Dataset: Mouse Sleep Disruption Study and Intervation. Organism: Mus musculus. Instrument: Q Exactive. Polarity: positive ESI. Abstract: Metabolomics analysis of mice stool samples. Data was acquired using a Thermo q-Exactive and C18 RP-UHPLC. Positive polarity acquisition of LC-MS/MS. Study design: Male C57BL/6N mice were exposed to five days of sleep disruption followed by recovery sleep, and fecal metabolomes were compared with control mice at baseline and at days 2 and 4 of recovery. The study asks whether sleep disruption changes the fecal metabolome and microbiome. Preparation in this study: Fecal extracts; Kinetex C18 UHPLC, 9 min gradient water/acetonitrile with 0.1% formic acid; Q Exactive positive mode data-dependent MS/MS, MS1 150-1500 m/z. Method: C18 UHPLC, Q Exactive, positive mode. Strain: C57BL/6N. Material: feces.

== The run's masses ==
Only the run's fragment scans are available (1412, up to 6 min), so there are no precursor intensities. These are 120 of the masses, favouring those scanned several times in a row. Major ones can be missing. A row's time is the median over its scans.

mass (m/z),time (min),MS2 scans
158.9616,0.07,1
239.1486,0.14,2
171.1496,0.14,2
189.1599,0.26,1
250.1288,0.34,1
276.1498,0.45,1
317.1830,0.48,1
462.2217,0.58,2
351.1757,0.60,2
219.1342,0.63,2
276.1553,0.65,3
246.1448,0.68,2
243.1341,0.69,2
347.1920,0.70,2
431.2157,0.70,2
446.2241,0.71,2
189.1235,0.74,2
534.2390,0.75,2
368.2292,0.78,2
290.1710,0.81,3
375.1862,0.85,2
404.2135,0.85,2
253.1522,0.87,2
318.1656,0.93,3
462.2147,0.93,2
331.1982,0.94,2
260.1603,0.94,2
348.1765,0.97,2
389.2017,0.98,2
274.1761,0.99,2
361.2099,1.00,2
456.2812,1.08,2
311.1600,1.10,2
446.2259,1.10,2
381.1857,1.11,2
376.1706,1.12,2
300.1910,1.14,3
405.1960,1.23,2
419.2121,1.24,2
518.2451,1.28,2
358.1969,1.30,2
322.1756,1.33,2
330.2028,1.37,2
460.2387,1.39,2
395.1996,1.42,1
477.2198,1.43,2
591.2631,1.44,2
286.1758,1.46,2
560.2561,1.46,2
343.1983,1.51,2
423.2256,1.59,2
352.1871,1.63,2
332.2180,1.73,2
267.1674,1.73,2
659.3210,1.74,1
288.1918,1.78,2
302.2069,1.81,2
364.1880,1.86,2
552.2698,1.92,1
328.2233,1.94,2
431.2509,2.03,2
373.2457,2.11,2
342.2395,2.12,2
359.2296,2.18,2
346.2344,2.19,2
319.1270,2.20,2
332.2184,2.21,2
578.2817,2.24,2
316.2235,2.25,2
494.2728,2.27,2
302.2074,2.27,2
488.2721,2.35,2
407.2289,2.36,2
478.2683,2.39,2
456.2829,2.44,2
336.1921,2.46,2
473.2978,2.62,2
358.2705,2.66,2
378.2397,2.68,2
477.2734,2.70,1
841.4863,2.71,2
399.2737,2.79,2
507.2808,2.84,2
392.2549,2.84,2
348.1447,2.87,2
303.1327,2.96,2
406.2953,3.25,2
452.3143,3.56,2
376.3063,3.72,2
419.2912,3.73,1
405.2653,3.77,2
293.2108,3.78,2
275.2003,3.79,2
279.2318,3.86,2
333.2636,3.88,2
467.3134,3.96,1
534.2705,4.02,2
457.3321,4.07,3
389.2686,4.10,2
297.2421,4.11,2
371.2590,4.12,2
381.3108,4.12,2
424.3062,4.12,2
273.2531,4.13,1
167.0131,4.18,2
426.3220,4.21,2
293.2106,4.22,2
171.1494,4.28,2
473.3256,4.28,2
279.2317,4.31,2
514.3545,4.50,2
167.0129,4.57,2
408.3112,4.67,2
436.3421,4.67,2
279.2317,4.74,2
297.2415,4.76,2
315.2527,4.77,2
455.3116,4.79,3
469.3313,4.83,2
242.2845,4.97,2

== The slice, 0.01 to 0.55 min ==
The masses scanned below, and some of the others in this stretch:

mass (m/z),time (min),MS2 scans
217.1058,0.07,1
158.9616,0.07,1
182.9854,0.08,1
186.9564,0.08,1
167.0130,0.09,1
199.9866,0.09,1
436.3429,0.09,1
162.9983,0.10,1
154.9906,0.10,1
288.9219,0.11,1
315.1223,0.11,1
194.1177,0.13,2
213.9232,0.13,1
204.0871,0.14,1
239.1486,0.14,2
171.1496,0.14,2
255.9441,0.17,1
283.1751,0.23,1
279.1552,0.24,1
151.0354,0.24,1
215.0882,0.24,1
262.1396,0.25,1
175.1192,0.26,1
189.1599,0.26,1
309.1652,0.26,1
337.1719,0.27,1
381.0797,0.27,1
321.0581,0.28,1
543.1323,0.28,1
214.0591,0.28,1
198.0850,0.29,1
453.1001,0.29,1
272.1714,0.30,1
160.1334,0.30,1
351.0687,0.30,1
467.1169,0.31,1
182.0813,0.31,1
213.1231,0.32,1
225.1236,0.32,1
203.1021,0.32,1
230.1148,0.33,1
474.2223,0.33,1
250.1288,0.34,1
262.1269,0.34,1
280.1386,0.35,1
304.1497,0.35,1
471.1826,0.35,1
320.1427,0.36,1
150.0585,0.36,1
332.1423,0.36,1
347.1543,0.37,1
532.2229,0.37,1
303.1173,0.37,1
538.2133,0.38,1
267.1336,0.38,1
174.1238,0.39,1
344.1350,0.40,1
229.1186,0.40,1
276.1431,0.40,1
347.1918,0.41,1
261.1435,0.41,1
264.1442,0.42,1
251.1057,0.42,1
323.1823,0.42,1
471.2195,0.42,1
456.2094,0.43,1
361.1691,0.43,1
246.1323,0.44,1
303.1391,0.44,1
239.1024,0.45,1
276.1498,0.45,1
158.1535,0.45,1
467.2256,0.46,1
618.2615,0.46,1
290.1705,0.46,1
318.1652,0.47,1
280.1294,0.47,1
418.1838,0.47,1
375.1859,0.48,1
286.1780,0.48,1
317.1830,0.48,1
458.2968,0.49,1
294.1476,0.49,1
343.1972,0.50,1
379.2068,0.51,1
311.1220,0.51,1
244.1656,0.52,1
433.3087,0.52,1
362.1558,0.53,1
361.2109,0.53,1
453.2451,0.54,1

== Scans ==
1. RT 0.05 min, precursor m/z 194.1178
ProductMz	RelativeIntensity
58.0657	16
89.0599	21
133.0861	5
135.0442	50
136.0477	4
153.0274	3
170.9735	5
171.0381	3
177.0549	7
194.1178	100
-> Likely formula C11H15NO2 ([M+H]+, ion C11H16NO2+). This scan alone may not settle the call.
Peak formulas, by exact mass:
- 58.0657 = C3H8N+
- 135.0442 = C8H7O2+
- 194.1178 = C11H16NO2+ (precursor)

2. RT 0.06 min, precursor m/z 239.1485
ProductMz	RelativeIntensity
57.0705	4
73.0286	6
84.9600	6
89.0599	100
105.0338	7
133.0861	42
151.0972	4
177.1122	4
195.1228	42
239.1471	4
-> [M+H]+ of C10H22O6, probably pentaethylene glycol, OCCOCCOCCOCCOCCO.
Possible structures for C10H22O6 [M+H]+ (probability):
- pentaethylene glycol, OCCOCCOCCOCCOCCO: 0.86
- other: 0.14
Peak formulas, by exact mass:
- 57.0705 = C4H9+
- 73.0286 = C3H5O2+
- 89.0599 = C4H9O2+ (piece *CCOCCO)
- 105.0338 = C7H5O+
- 133.0861 = C6H13O3+ (piece *CCOCCOCCO)
- 195.1228 = C8H19O5+
- 239.1471 = C10H23O6+ (precursor)

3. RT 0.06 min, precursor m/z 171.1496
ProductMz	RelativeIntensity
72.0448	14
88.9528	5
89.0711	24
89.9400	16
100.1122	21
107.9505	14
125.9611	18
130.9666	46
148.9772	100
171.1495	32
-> Tentative composition C9H19N2O+. Some main peaks are unassigned, so the spectrum may be mixed.

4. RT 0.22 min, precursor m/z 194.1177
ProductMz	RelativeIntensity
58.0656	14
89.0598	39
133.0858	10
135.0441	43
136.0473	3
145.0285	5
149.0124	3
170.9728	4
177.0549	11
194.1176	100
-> Ion formula C11H16NO2+; adduct and structure open.
Possible structures for C11H16NO2 [M]+ (probability):
- (4-carboxyphenyl)methyl-trimethylazanium, C[N+](C)(C)Cc1ccc(C(=O)O)cc1: 0.10
- other: 0.90
Peak formulas, by exact mass:
- 58.0656 = C3H8N+
- 135.0441 = C8H7O2+
- 194.1176 = C11H16NO2+ (precursor)

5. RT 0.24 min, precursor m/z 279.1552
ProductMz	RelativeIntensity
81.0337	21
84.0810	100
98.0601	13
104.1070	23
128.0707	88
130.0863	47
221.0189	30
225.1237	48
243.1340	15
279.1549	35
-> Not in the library, but it fragments like fructosyl-lysine (NC(CCCCNCC(=O)C(O)C(O)C(O)CO)C(=O)O) offset by -30.0106 = -CH2O. Formula C11H22N2O6, [M+H]+. The link is tentative.
Peak formulas, by exact mass:
- 81.0337 = C5H5O+
- 84.0810 = C5H10N+
- 98.0601 = C5H8NO+
- 128.0707 = C6H10NO2+
- 130.0863 = C6H12NO2+
- 225.1237 = C11H17N2O3+
- 243.1340 = C11H19N2O4+
- 279.1549 = C11H23N2O6+ (precursor)

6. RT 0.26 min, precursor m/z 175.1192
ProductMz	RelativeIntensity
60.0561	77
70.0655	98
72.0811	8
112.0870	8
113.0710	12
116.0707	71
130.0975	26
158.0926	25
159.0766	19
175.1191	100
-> Arginine, C6H14N4O2, [M+H]+, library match (level 2). SMILES N=C(N)NCCCC(N)C(=O)O.
Peak formulas, by exact mass:
- 70.0655 = C4H8N+
- 72.0811 = C4H10N+
- 112.0870 = C5H10N3+
- 113.0710 = C5H9N2O+
- 116.0707 = C5H10NO2+ (piece *CCCC(N)C(=O)O)
- 130.0975 = C5H12N3O+
- 158.0926 = C6H12N3O2+
- 175.1191 = C6H15N4O2+ (precursor)

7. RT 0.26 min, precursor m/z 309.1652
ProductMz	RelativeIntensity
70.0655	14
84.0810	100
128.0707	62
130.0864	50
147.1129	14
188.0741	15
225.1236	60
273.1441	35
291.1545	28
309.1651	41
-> Level 3: C12H24N2O7 | [M+H]+ | fructosyl-lysine or isomer | NC(CCCCNCC(=O)C(O)C(O)C(O)CO)C(=O)O.
Peak formulas, by exact mass:
- 84.0810 = C5H10N+
- 128.0707 = C6H10NO2+
- 130.0864 = C6H12NO2+
- 147.1129 = C6H15N2O2+
- 225.1236 = C11H17N2O3+
- 273.1441 = C12H21N2O5+
- 291.1545 = C12H23N2O6+
- 309.1651 = C12H25N2O7+ (precursor)

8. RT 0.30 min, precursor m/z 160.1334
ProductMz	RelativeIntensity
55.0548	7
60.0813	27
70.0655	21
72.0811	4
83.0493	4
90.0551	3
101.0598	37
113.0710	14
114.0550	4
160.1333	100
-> Ion formula C8H18NO2+; adduct and structure open.
Peak formulas, by exact mass:
- 55.0548 = C4H7+
- 60.0813 = C3H10N+
- 70.0655 = C4H8N+
- 72.0811 = C4H10N+
- 83.0493 = C5H7O+
- 90.0551 = C3H8NO2+
- 101.0598 = C5H9O2+
- 160.1333 = C8H18NO2+ (precursor)

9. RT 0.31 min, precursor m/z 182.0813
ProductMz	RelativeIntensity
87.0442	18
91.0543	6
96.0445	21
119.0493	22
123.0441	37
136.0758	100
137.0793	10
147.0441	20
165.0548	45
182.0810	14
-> C9H11NO3, seen as [M+H]+. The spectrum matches Tyrosine, NC(Cc1ccc(O)cc1)C(=O)O (MSI level 2).
Peak formulas, by exact mass:
- 91.0543 = C7H7+
- 119.0493 = C8H7O+
- 123.0441 = C7H7O2+
- 136.0758 = C8H10NO+
- 147.0441 = C9H7O2+
- 165.0548 = C9H9O3+
- 182.0810 = C9H12NO3+ (precursor)

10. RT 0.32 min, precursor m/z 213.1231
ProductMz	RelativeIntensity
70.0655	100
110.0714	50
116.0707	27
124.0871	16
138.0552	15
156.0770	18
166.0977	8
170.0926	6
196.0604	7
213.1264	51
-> By mass alone: 116.0707 C5H10NO2+, 70.0655 C4H8N+. Possible markers: 70.0655 (proline immonium).

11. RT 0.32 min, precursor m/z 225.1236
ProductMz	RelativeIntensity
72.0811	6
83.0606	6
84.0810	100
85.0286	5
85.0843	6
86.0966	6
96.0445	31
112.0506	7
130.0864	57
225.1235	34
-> Ion formula C11H17N2O3+; adduct and structure open. Likely class: Carboxylic acids and derivatives.
Possible structures (probability):
- 2-amino-6-(3-hydroxypyridin-1-ium-1-yl)hexanoic acid, NC(CCCC[n+]1cccc(O)c1)C(=O)O as [M]+: 0.09
- NC(CCCCN=Cc1ccco1)C(=O)O as [M+H]+ (in silico): 0.03
- other: 0.88
Peak formulas, by exact mass:
- 72.0811 = C4H10N+
- 83.0606 = C4H7N2+
- 84.0810 = C5H10N+
- 85.0286 = C4H5O2+
- 86.0966 = C5H12N+
- 96.0445 = C5H6NO+
- 130.0864 = C6H12NO2+
- 225.1235 = C11H17N2O3+ (precursor)

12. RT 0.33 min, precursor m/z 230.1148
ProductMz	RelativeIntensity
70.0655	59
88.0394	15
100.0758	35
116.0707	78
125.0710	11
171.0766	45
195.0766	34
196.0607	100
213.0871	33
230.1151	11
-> Ion formula C9H16N3O4+; adduct and structure open. Likely class: Carboxylic acids and derivatives.
Peak formulas, by exact mass:
- 70.0655 = C4H8N+
- 88.0394 = C3H6NO2+
- 100.0758 = C5H10NO+
- 116.0707 = C5H10NO2+
- 125.0710 = C6H9N2O+
- 171.0766 = C7H11N2O3+
- 195.0766 = C9H11N2O3+
- 213.0871 = C9H13N2O4+
- 230.1151 = C9H16N3O4+ (precursor)

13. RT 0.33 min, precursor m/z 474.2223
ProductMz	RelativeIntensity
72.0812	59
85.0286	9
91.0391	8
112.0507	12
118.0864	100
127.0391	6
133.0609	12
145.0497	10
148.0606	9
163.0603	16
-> By mass alone: 118.0864 C5H12NO2+, 91.0391 C3H7O3+, 85.0286 C4H5O2+, 72.0812 C4H10N+.

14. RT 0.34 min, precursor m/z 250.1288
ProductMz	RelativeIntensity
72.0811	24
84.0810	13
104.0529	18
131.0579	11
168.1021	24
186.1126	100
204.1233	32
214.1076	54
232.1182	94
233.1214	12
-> Likely formula C10H19NO6 ([M+H]+, ion C10H20NO6+).
Possible structures for C10H19NO6 [M+H]+ (probability):
- CC(C)C(NCC1(O)OCC(O)C1O)C(=O)O (in silico): 0.14
- CC(C)C(NCC(=O)C(O)C(O)CO)C(=O)O: 0.13
- O=C(O)CCCCNCC1(O)OCC(O)C1O: 0.04
- other: 0.69
Peak formulas, by exact mass:
- 72.0811 = C4H10N+
- 84.0810 = C5H10N+
- 168.1021 = C9H14NO2+
- 186.1126 = C9H16NO3+
- 204.1233 = C9H18NO4+
- 214.1076 = C10H16NO4+
- 232.1182 = C10H18NO5+

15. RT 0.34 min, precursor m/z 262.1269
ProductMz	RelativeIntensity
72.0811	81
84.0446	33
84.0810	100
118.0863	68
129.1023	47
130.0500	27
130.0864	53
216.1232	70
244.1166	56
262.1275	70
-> Ion formula C11H20NO6+; adduct and structure open.
Possible structures for C11H21NO7 [M+H-H2O]+ (probability):
- CC(C)C(N)C(=O)OCC(=O)C(O)C(O)C(O)CO: 0.17
- CC(C)C(NCC(=O)C(O)C(O)C(O)CO)C(=O)O: 0.06
- CC(C)C(N)C(=O)OCC1(O)OC(CO)C(O)C1O: 0.03
- other: 0.74
Peak formulas, by exact mass:
- 72.0811 = C4H10N+
- 84.0446 = C4H6NO+
- 84.0810 = C5H10N+
- 118.0863 = C5H12NO2+
- 130.0500 = C5H8NO3+
- 130.0864 = C6H12NO2+
- 216.1232 = C10H18NO4+
- 244.1166 = C11H18NO5+
- 262.1275 = C11H20NO6+ (precursor)

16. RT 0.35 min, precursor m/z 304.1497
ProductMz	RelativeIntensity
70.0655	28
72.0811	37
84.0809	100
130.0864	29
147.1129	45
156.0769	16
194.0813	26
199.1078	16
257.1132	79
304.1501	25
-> Tentative composition C12H22N3O6+.
Peak formulas, by exact mass:
- 70.0655 = C4H8N+
- 72.0811 = C4H10N+
- 84.0809 = C5H10N+
- 130.0864 = C6H12NO2+
- 147.1129 = C6H15N2O2+
- 156.0769 = C6H10N3O2+
- 194.0813 = C10H12NO3+
- 199.1078 = C9H15N2O3+
- 257.1132 = C11H17N2O5+
- 304.1501 = C12H22N3O6+ (precursor)

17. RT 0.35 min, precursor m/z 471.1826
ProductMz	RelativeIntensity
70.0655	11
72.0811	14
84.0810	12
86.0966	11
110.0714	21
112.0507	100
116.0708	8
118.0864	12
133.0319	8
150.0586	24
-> By mass alone: 118.0864 C5H12NO2+, 116.0708 C5H10NO2+, 86.0966 C5H12N+, 84.0810 C5H10N+, 72.0811 C4H10N+, 70.0655 C4H8N+.

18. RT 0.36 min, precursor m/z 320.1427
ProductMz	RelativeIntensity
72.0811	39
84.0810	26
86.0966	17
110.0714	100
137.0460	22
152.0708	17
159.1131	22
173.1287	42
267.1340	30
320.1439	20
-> By mass alone: 86.0966 C5H12N+, 84.0810 C5H10N+, 72.0811 C4H10N+. Possible markers: 86.0966 (leucine or isoleucine immonium), 84.0810 (lysine or pipecolate immonium).

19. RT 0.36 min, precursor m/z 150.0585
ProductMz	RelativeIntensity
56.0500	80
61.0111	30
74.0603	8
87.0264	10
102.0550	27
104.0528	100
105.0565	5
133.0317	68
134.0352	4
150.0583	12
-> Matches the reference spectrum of Methionine. Formula C5H11NO2S, ion [M+H]+, structure CSCCC(N)C(=O)O. Compound class: Organic acids and derivatives > Carboxylic acids and derivatives.
Peak formulas, by exact mass:
- 56.0500 = C3H6N+
- 61.0111 = C2H5S+
- 74.0603 = C3H8NO+
- 87.0264 = C4H7S+
- 102.0550 = C4H8NO2+
- 104.0528 = C4H10NS+
- 133.0317 = C5H9O2S+
- 150.0583 = C5H12NO2S+ (precursor)

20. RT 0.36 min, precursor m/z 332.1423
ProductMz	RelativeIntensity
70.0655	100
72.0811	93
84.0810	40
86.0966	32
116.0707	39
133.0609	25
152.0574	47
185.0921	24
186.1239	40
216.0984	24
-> Tentative formulas, best first: C17H19FN3O3+, score 0.76; C11H23N3NaO7+, score 0.22. Top candidate: [M+H]+ of C17H18FN3O3. Assuming C17H19FN3O3+: assigned ions: 185.0921 C8H13N2O3+, 133.0609 C4H9N2O3+, 116.0707 C5H10NO2+, 86.0966 C5H12N+, 84.0810 C5H10N+, 72.0811 C4H10N+, 70.0655 C4H8N+.

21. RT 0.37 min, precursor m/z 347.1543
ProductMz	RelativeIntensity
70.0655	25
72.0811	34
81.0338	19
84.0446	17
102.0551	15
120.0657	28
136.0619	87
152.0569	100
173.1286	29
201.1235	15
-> By mass alone: 102.0551 C4H8NO2+, 84.0446 C4H6NO+, 72.0811 C4H10N+, 70.0655 C4H8N+. Possible markers: 84.0446 (glutamate or glutamine fragment), 70.0655 (proline immonium).

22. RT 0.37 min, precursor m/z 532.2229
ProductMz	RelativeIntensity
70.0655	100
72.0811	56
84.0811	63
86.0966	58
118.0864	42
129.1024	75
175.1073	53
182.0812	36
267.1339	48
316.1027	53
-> By mass alone: 118.0864 C5H12NO2+, 86.0966 C5H12N+, 84.0811 C5H10N+, 72.0811 C4H10N+, 70.0655 C4H8N+. Possible markers: 86.0966 (leucine or isoleucine immonium), 84.0811 (lysine or pipecolate immonium), 70.0655 (proline immonium).

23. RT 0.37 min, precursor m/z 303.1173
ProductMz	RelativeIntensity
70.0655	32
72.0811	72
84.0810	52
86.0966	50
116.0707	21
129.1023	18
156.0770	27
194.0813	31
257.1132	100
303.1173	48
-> Likely formula C12H18N2O7 ([M+H]+, ion C12H19N2O7+).
Peak formulas, by exact mass:
- 70.0655 = C4H8N+
- 72.0811 = C4H10N+
- 84.0810 = C5H10N+
- 86.0966 = C5H12N+
- 116.0707 = C5H10NO2+
- 129.1023 = C6H13N2O+
- 194.0813 = C10H12NO3+
- 257.1132 = C11H17N2O5+
- 303.1173 = C12H19N2O7+ (precursor)

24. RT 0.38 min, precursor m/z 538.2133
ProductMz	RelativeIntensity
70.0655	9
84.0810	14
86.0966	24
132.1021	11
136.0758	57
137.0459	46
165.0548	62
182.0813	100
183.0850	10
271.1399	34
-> By mass alone: 86.0966 C5H12N+, 84.0810 C5H10N+, 70.0655 C4H8N+. Possible markers: 86.0966 (leucine or isoleucine immonium).

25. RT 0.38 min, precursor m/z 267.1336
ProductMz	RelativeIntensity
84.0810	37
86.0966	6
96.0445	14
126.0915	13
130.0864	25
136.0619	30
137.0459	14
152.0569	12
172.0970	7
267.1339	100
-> Tentative composition C13H19N2O4+.
Possible structures for C13H19N2O4 [M]+ (probability):
- CC(=O)NC(CCCC[n+]1cccc(O)c1)C(=O)O (in silico): 0.22
- other: 0.78
Peak formulas, by exact mass:
- 84.0810 = C5H10N+
- 86.0966 = C5H12N+
- 96.0445 = C5H6NO+
- 126.0915 = C7H12NO+
- 130.0864 = C6H12NO2+
- 172.0970 = C8H14NO3+
- 267.1339 = C13H19N2O4+ (precursor)

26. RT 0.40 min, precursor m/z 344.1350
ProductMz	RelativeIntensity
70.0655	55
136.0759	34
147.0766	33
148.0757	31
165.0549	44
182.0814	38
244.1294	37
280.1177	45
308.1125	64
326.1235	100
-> [M+H]+ of C15H21NO8; probably N-Fructosyl tyrosine, O=C(O)C(Cc1ccc(O)cc1)NCC1(O)OC(CO)C(O)C1O or a near isomer. Likely class: Carboxylic acids and derivatives.
Possible structures for C15H21NO8 [M+H]+ (probability):
- N-Fructosyl tyrosine, O=C(O)C(Cc1ccc(O)cc1)NCC1(O)OC(CO)C(O)C1O: 0.27
- N-(1-deoxy-fructopyranos-1-yl)-tyrosine betaine, O=C(O)C(Cc1ccc(O)cc1)NCC1(O)OCC(O)C(O)C1O: 0.15
- O=C(O)C(Cc1ccc(O)cc1)NCC(=O)C(O)C(O)C(O)CO: 0.03
- other: 0.55
Peak formulas, by exact mass:
- 70.0655 = C4H8N+
- 136.0759 = C8H10NO+
- 148.0757 = C9H10NO+
- 165.0549 = C9H9O3+
- 182.0814 = C9H12NO3+
- 280.1177 = C14H18NO5+
- 308.1125 = C15H18NO6+
- 326.1235 = C15H20NO7+

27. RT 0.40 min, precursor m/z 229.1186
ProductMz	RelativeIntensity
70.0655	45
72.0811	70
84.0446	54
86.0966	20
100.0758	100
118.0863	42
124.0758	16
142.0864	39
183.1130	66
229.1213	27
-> Ion formula C10H17N2O4+; adduct and structure open. Likely class: Carboxylic acids and derivatives.
Peak formulas, by exact mass:
- 70.0655 = C4H8N+
- 72.0811 = C4H10N+
- 84.0446 = C4H6NO+
- 86.0966 = C5H12N+
- 100.0758 = C5H10NO+
- 118.0863 = C5H12NO2+
- 124.0758 = C7H10NO+
- 142.0864 = C7H12NO2+
- 183.1130 = C9H15N2O2+

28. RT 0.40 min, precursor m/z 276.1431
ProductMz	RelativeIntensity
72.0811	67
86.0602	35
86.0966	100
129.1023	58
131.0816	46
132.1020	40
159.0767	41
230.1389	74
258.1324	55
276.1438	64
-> Tentative composition C12H22NO6+. This scan alone may not settle the call.
Peak formulas, by exact mass:
- 72.0811 = C4H10N+
- 86.0602 = C4H8NO+
- 86.0966 = C5H12N+
- 132.1020 = C6H14NO2+
- 230.1389 = C11H20NO4+
- 258.1324 = C12H20NO5+
- 276.1438 = C12H22NO6+ (precursor)

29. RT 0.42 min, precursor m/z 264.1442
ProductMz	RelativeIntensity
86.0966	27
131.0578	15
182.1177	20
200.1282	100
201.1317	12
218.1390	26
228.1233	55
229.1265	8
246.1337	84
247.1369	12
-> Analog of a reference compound (CC(C)CC(NC(C=O)C(O)C(O)C(O)CO)C(=O)O); mass difference -30.0106, -CH2O. That gives C11H21NO6 ([M+H]+). The scaffold is a hypothesis.
Peak formulas, by exact mass:
- 86.0966 = C5H12N+
- 182.1177 = C10H16NO2+
- 200.1282 = C10H18NO3+
- 218.1390 = C10H20NO4+
- 228.1233 = C11H18NO4+
- 246.1337 = C11H20NO5+

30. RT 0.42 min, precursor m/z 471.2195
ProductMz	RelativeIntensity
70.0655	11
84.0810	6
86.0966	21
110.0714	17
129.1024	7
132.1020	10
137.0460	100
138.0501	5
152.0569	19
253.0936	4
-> By mass alone: 86.0966 C5H12N+, 84.0810 C5H10N+, 70.0655 C4H8N+. Possible markers: 86.0966 (leucine or isoleucine immonium).

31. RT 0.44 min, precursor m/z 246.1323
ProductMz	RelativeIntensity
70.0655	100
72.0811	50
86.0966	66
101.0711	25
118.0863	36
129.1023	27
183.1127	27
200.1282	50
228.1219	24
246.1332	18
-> Ion formula C11H20NO5+; adduct and structure open. Likely class: Carboxylic acids and derivatives.
Peak formulas, by exact mass:
- 70.0655 = C4H8N+
- 72.0811 = C4H10N+
- 86.0966 = C5H12N+
- 118.0863 = C5H12NO2+
- 200.1282 = C10H18NO3+
- 228.1219 = C11H18NO4+
- 246.1332 = C11H20NO5+ (precursor)

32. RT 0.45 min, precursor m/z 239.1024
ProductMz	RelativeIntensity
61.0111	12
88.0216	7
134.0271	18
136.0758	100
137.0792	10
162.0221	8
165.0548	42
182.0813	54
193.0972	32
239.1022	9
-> C11H14N2O4, seen as [M+H]+. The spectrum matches Gly-Tyr, c1cc(CC(NC(=O)CN)C(=O)O)ccc1O (MSI level 2).
Peak formulas, by exact mass:
- 136.0758 = C8H10NO+ tyrosine immonium
- 165.0548 = C9H9O3+ (piece *C(Cc1ccc(O)cc1)C(=O)O)
- 182.0813 = C9H12NO3+ (piece *NC(Cc1ccc(O)cc1)C(=O)O)
- 193.0972 = C10H13N2O2+
- 239.1022 = C11H15N2O4+ (precursor)

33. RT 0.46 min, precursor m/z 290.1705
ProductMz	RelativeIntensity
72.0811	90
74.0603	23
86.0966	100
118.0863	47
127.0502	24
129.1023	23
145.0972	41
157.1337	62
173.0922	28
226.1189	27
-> Likely formula C12H23N3O5 ([M+H]+, ion C12H24N3O5+).
Possible structures for C12H23N3O5 [M+H]+ (probability):
- Leu-Ala-Ser, CC(C)CC(N)C(=O)NC(C)C(=O)NC(CO)C(=O)O: 0.15
- other: 0.85
Peak formulas, by exact mass:
- 72.0811 = C4H10N+
- 74.0603 = C3H8NO+
- 86.0966 = C5H12N+
- 118.0863 = C5H12NO2+
- 127.0502 = C5H7N2O2+
- 129.1023 = C6H13N2O+
- 145.0972 = C6H13N2O2+
- 157.1337 = C8H17N2O+
- 173.0922 = C7H13N2O3+
- 226.1189 = C10H16N3O3+

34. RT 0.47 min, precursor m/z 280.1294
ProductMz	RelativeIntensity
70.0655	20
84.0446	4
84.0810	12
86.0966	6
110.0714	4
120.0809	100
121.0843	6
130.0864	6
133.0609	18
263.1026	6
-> [M+H]+ of C13H17N3O4; a weak lead is Phe-Asn, NC(=O)CC(NC(=O)C(N)Cc1ccccc1)C(=O)O or something close to it.
Peak formulas, by exact mass:
- 70.0655 = C4H8N+
- 84.0446 = C4H6NO+
- 84.0810 = C5H10N+
- 86.0966 = C5H12N+
- 130.0864 = C6H12NO2+
- 133.0609 = C4H9N2O3+
- 263.1026 = C13H15N2O4+

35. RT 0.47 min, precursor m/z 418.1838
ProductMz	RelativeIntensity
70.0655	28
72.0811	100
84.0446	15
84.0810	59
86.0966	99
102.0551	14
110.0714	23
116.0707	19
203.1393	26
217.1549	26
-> Likely formula C17H27N3O9 ([M+H]+, ion C17H28N3O9+). Likely class: Carboxylic acids and derivatives. This scan alone may not settle the call.
Peak formulas, by exact mass:
- 70.0655 = C4H8N+
- 72.0811 = C4H10N+
- 84.0446 = C4H6NO+
- 84.0810 = C5H10N+
- 86.0966 = C5H12N+
- 102.0551 = C4H8NO2+
- 110.0714 = C5H8N3+
- 116.0707 = C5H10NO2+
- 203.1393 = C9H19N2O3+
- 217.1549 = C10H21N2O3+

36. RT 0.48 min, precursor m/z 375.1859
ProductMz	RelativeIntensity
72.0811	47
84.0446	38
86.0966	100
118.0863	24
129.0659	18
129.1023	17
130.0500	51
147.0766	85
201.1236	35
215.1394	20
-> [M+H]+ of C15H26N4O7; a weak lead is Leu-Asp-Gln, CC(C)CC(N)C(=O)NC(CC(=O)O)C(=O)NC(CCC(N)=O)C(=O)O or something close to it. Likely class: Polypeptides.
Possible structures for C15H26N4O7 [M+H]+ (probability):
- Leu-Asp-Gln, CC(C)CC(N)C(=O)NC(CC(=O)O)C(=O)NC(CCC(N)=O)C(=O)O: 0.16
- other: 0.84
Peak formulas, by exact mass:
- 72.0811 = C4H10N+
- 84.0446 = C4H6NO+
- 86.0966 = C5H12N+
- 118.0863 = C5H12NO2+
- 129.0659 = C5H9N2O2+
- 129.1023 = C6H13N2O+
- 130.0500 = C5H8NO3+
- 147.0766 = C5H11N2O3+
- 201.1236 = C9H17N2O3+
- 215.1394 = C10H19N2O3+

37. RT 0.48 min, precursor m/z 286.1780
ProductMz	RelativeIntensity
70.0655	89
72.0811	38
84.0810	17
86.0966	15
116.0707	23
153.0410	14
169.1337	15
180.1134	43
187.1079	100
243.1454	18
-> Likely formula C13H23N3O4 ([M+H]+, ion C13H24N3O4+).
Peak formulas, by exact mass:
- 70.0655 = C4H8N+
- 72.0811 = C4H10N+
- 84.0810 = C5H10N+
- 86.0966 = C5H12N+
- 116.0707 = C5H10NO2+
- 153.0410 = C7H7NO3+•
- 169.1337 = C9H17N2O+
- 180.1134 = C9H14N3O+
- 187.1079 = C8H15N2O3+

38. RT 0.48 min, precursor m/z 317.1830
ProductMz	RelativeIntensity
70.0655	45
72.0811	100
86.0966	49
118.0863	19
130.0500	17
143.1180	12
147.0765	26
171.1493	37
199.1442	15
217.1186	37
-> Likely formula C13H24N4O5 ([M+H]+, ion C13H25N4O5+).
Peak formulas, by exact mass:
- 70.0655 = C4H8N+
- 72.0811 = C4H10N+
- 86.0966 = C5H12N+
- 118.0863 = C5H12NO2+
- 130.0500 = C5H8NO3+
- 143.1180 = C7H15N2O+
- 147.0765 = C5H11N2O3+
- 171.1493 = C9H19N2O+
- 199.1442 = C10H19N2O2+
- 217.1186 = C9H17N2O4+

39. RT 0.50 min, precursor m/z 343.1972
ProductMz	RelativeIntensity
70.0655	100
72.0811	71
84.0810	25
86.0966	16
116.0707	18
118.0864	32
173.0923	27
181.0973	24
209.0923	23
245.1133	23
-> Likely formula C15H26N4O5 ([M+H]+, ion C15H27N4O5+).
Peak formulas, by exact mass:
- 70.0655 = C4H8N+
- 72.0811 = C4H10N+
- 84.0810 = C5H10N+
- 86.0966 = C5H12N+
- 116.0707 = C5H10NO2+
- 118.0864 = C5H12NO2+
- 173.0923 = C7H13N2O3+
- 181.0973 = C9H13N2O2+
- 209.0923 = C10H13N2O3+
- 245.1133 = C10H17N2O5+

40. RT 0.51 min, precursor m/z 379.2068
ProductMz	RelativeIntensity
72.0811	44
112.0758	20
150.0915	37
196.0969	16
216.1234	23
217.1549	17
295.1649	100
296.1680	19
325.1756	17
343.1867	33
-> Likely formula C16H30N2O8 ([M+H]+, ion C16H31N2O8+). Likely class: Carboxylic acids and derivatives.
Possible structures for C16H30N2O8 [M+H]+ (probability):
- CC(C)C(NC(=O)C(NCC(=O)C(O)C(O)C(O)CO)C(C)C)C(=O)O (in silico): 0.12
- CC(C)C(NC(=O)C(NCC1(O)OC(CO)C(O)C1O)C(C)C)C(=O)O (in silico): 0.04
- other: 0.84
Peak formulas, by exact mass:
- 72.0811 = C4H10N+
- 112.0758 = C6H10NO+
- 150.0915 = C9H12NO+
- 196.0969 = C10H14NO3+
- 216.1234 = C10H18NO4+
- 217.1549 = C10H21N2O3+
- 295.1649 = C15H23N2O4+
- 325.1756 = C16H25N2O5+
- 343.1867 = C16H27N2O6+

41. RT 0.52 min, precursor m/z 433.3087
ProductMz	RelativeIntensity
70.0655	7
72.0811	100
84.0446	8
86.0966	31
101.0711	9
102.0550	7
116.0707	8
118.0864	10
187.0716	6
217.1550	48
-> By mass alone: 118.0864 C5H12NO2+, 116.0707 C5H10NO2+, 102.0550 C4H8NO2+, 101.0711 C4H9N2O+, 86.0966 C5H12N+, 84.0446 C4H6NO+, 72.0811 C4H10N+, 70.0655 C4H8N+. Possible markers: 86.0966 (leucine or isoleucine immonium). Tentative formulas, best first: C22H45N2O4S+, score 0.12; C25H41N2O4+, score 0.09.

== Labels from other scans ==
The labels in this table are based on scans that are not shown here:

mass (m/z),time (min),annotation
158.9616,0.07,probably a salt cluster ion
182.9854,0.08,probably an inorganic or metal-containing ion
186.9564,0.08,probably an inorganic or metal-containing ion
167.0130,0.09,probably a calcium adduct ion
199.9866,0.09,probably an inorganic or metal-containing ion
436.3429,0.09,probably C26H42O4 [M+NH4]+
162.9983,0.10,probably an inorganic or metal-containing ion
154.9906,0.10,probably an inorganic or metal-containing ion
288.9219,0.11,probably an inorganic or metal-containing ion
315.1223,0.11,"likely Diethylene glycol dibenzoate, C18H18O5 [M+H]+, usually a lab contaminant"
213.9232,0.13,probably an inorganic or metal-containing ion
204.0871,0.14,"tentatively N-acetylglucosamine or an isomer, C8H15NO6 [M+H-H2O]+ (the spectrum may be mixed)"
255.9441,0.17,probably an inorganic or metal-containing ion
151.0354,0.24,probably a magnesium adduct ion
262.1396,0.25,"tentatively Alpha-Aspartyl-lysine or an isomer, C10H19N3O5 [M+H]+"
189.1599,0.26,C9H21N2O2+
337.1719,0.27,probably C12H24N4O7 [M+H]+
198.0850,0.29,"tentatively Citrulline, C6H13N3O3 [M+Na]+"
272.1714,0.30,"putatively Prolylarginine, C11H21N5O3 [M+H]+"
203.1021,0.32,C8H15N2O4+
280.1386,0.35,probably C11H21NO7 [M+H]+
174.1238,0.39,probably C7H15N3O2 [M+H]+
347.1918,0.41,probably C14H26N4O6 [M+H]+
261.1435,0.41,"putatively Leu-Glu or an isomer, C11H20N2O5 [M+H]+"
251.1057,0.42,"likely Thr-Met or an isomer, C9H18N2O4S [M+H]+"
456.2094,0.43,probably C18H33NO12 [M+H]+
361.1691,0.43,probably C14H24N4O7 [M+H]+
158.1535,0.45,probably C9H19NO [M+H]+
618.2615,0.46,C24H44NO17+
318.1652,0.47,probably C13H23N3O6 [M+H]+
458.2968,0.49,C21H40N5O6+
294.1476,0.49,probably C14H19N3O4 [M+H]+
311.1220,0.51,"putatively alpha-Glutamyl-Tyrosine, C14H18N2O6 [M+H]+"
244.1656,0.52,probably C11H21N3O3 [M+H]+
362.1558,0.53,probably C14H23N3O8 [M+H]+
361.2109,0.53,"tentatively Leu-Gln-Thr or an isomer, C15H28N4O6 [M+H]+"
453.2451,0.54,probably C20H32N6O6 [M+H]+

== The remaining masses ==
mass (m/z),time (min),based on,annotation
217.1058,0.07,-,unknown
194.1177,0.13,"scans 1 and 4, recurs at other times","probably C11H15NO2 [M+H]+ (perhaps background, or a peak's tail)"
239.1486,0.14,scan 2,"likely pentaethylene glycol, C10H22O6 [M+H]+, usually a lab contaminant"
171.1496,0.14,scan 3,tentatively C9H19N2O+ (the spectrum may be mixed)
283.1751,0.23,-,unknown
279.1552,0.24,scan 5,probably C11H22N2O6 [M+H]+
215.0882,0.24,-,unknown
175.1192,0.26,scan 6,"putatively Arginine, C6H14N4O2 [M+H]+"
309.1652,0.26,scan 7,"tentatively fructosyl-lysine or an isomer, C12H24N2O7 [M+H]+"
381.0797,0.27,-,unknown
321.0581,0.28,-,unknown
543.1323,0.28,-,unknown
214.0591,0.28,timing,probably [M+K]+ of the molecule that gives 198.0850 (tentatively Citrulline)
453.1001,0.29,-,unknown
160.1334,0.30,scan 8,C8H18NO2+
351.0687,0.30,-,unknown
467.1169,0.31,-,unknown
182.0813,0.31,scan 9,"putatively Tyrosine, C9H11NO3 [M+H]+"
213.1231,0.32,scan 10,unknown
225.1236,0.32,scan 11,C11H17N2O3+
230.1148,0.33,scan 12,C9H16N3O4+
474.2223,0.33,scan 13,unknown
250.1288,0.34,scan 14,probably C10H19NO6 [M+H]+
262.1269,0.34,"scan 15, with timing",probably [M+H-H2O]+ of the molecule that gives 280.1386 (C11H21NO7)
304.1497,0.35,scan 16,tentatively C12H22N3O6+
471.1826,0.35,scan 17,unknown
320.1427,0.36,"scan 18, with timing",probably [M+NH4]+ of the molecule that gives 303.1173 (C12H18N2O7)
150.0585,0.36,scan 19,"putatively Methionine, C5H11NO2S [M+H]+"
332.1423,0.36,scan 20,unknown
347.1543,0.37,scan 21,unknown
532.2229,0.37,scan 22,unknown
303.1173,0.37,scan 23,probably C12H18N2O7 [M+H]+
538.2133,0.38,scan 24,unknown
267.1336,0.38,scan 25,tentatively C13H19N2O4+
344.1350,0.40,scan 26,"likely N-Fructosyl tyrosine or an isomer, C15H21NO8 [M+H]+"
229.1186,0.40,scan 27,C10H17N2O4+
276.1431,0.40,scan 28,tentatively C12H22NO6+
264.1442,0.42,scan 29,probably C11H21NO6 [M+H]+
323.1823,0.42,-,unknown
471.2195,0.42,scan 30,unknown
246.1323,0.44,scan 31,C11H20NO5+
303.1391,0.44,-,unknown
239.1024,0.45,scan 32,"putatively Gly-Tyr, C11H14N2O4 [M+H]+"
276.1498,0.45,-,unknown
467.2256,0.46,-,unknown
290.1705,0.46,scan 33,probably C12H23N3O5 [M+H]+
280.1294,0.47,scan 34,"tentatively Phe-Asn or an isomer, C13H17N3O4 [M+H]+"
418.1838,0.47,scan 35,probably C17H27N3O9 [M+H]+
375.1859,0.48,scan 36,"tentatively Leu-Asp-Gln or an isomer, C15H26N4O7 [M+H]+"
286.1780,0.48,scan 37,probably C13H23N3O4 [M+H]+
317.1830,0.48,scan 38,probably C13H24N4O5 [M+H]+
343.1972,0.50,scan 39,probably C15H26N4O5 [M+H]+
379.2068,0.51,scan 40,probably C16H30N2O8 [M+H]+
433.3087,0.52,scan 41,unknown

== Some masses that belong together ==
- At 0.29 min, 2 masses probably come from one molecule, tentatively Citrulline (C6H13N3O3): 198.0850 [M+Na]+ and 214.0591 [M+K]+.
- At 0.35 min, 2 masses probably come from one molecule, C11H21NO7: 280.1386 [M+H]+ and 262.1269 [M+H-H2O]+.
- At 0.37 min, 2 masses probably come from one molecule, C12H18N2O7: 303.1173 [M+H]+ and 320.1427 [M+NH4]+.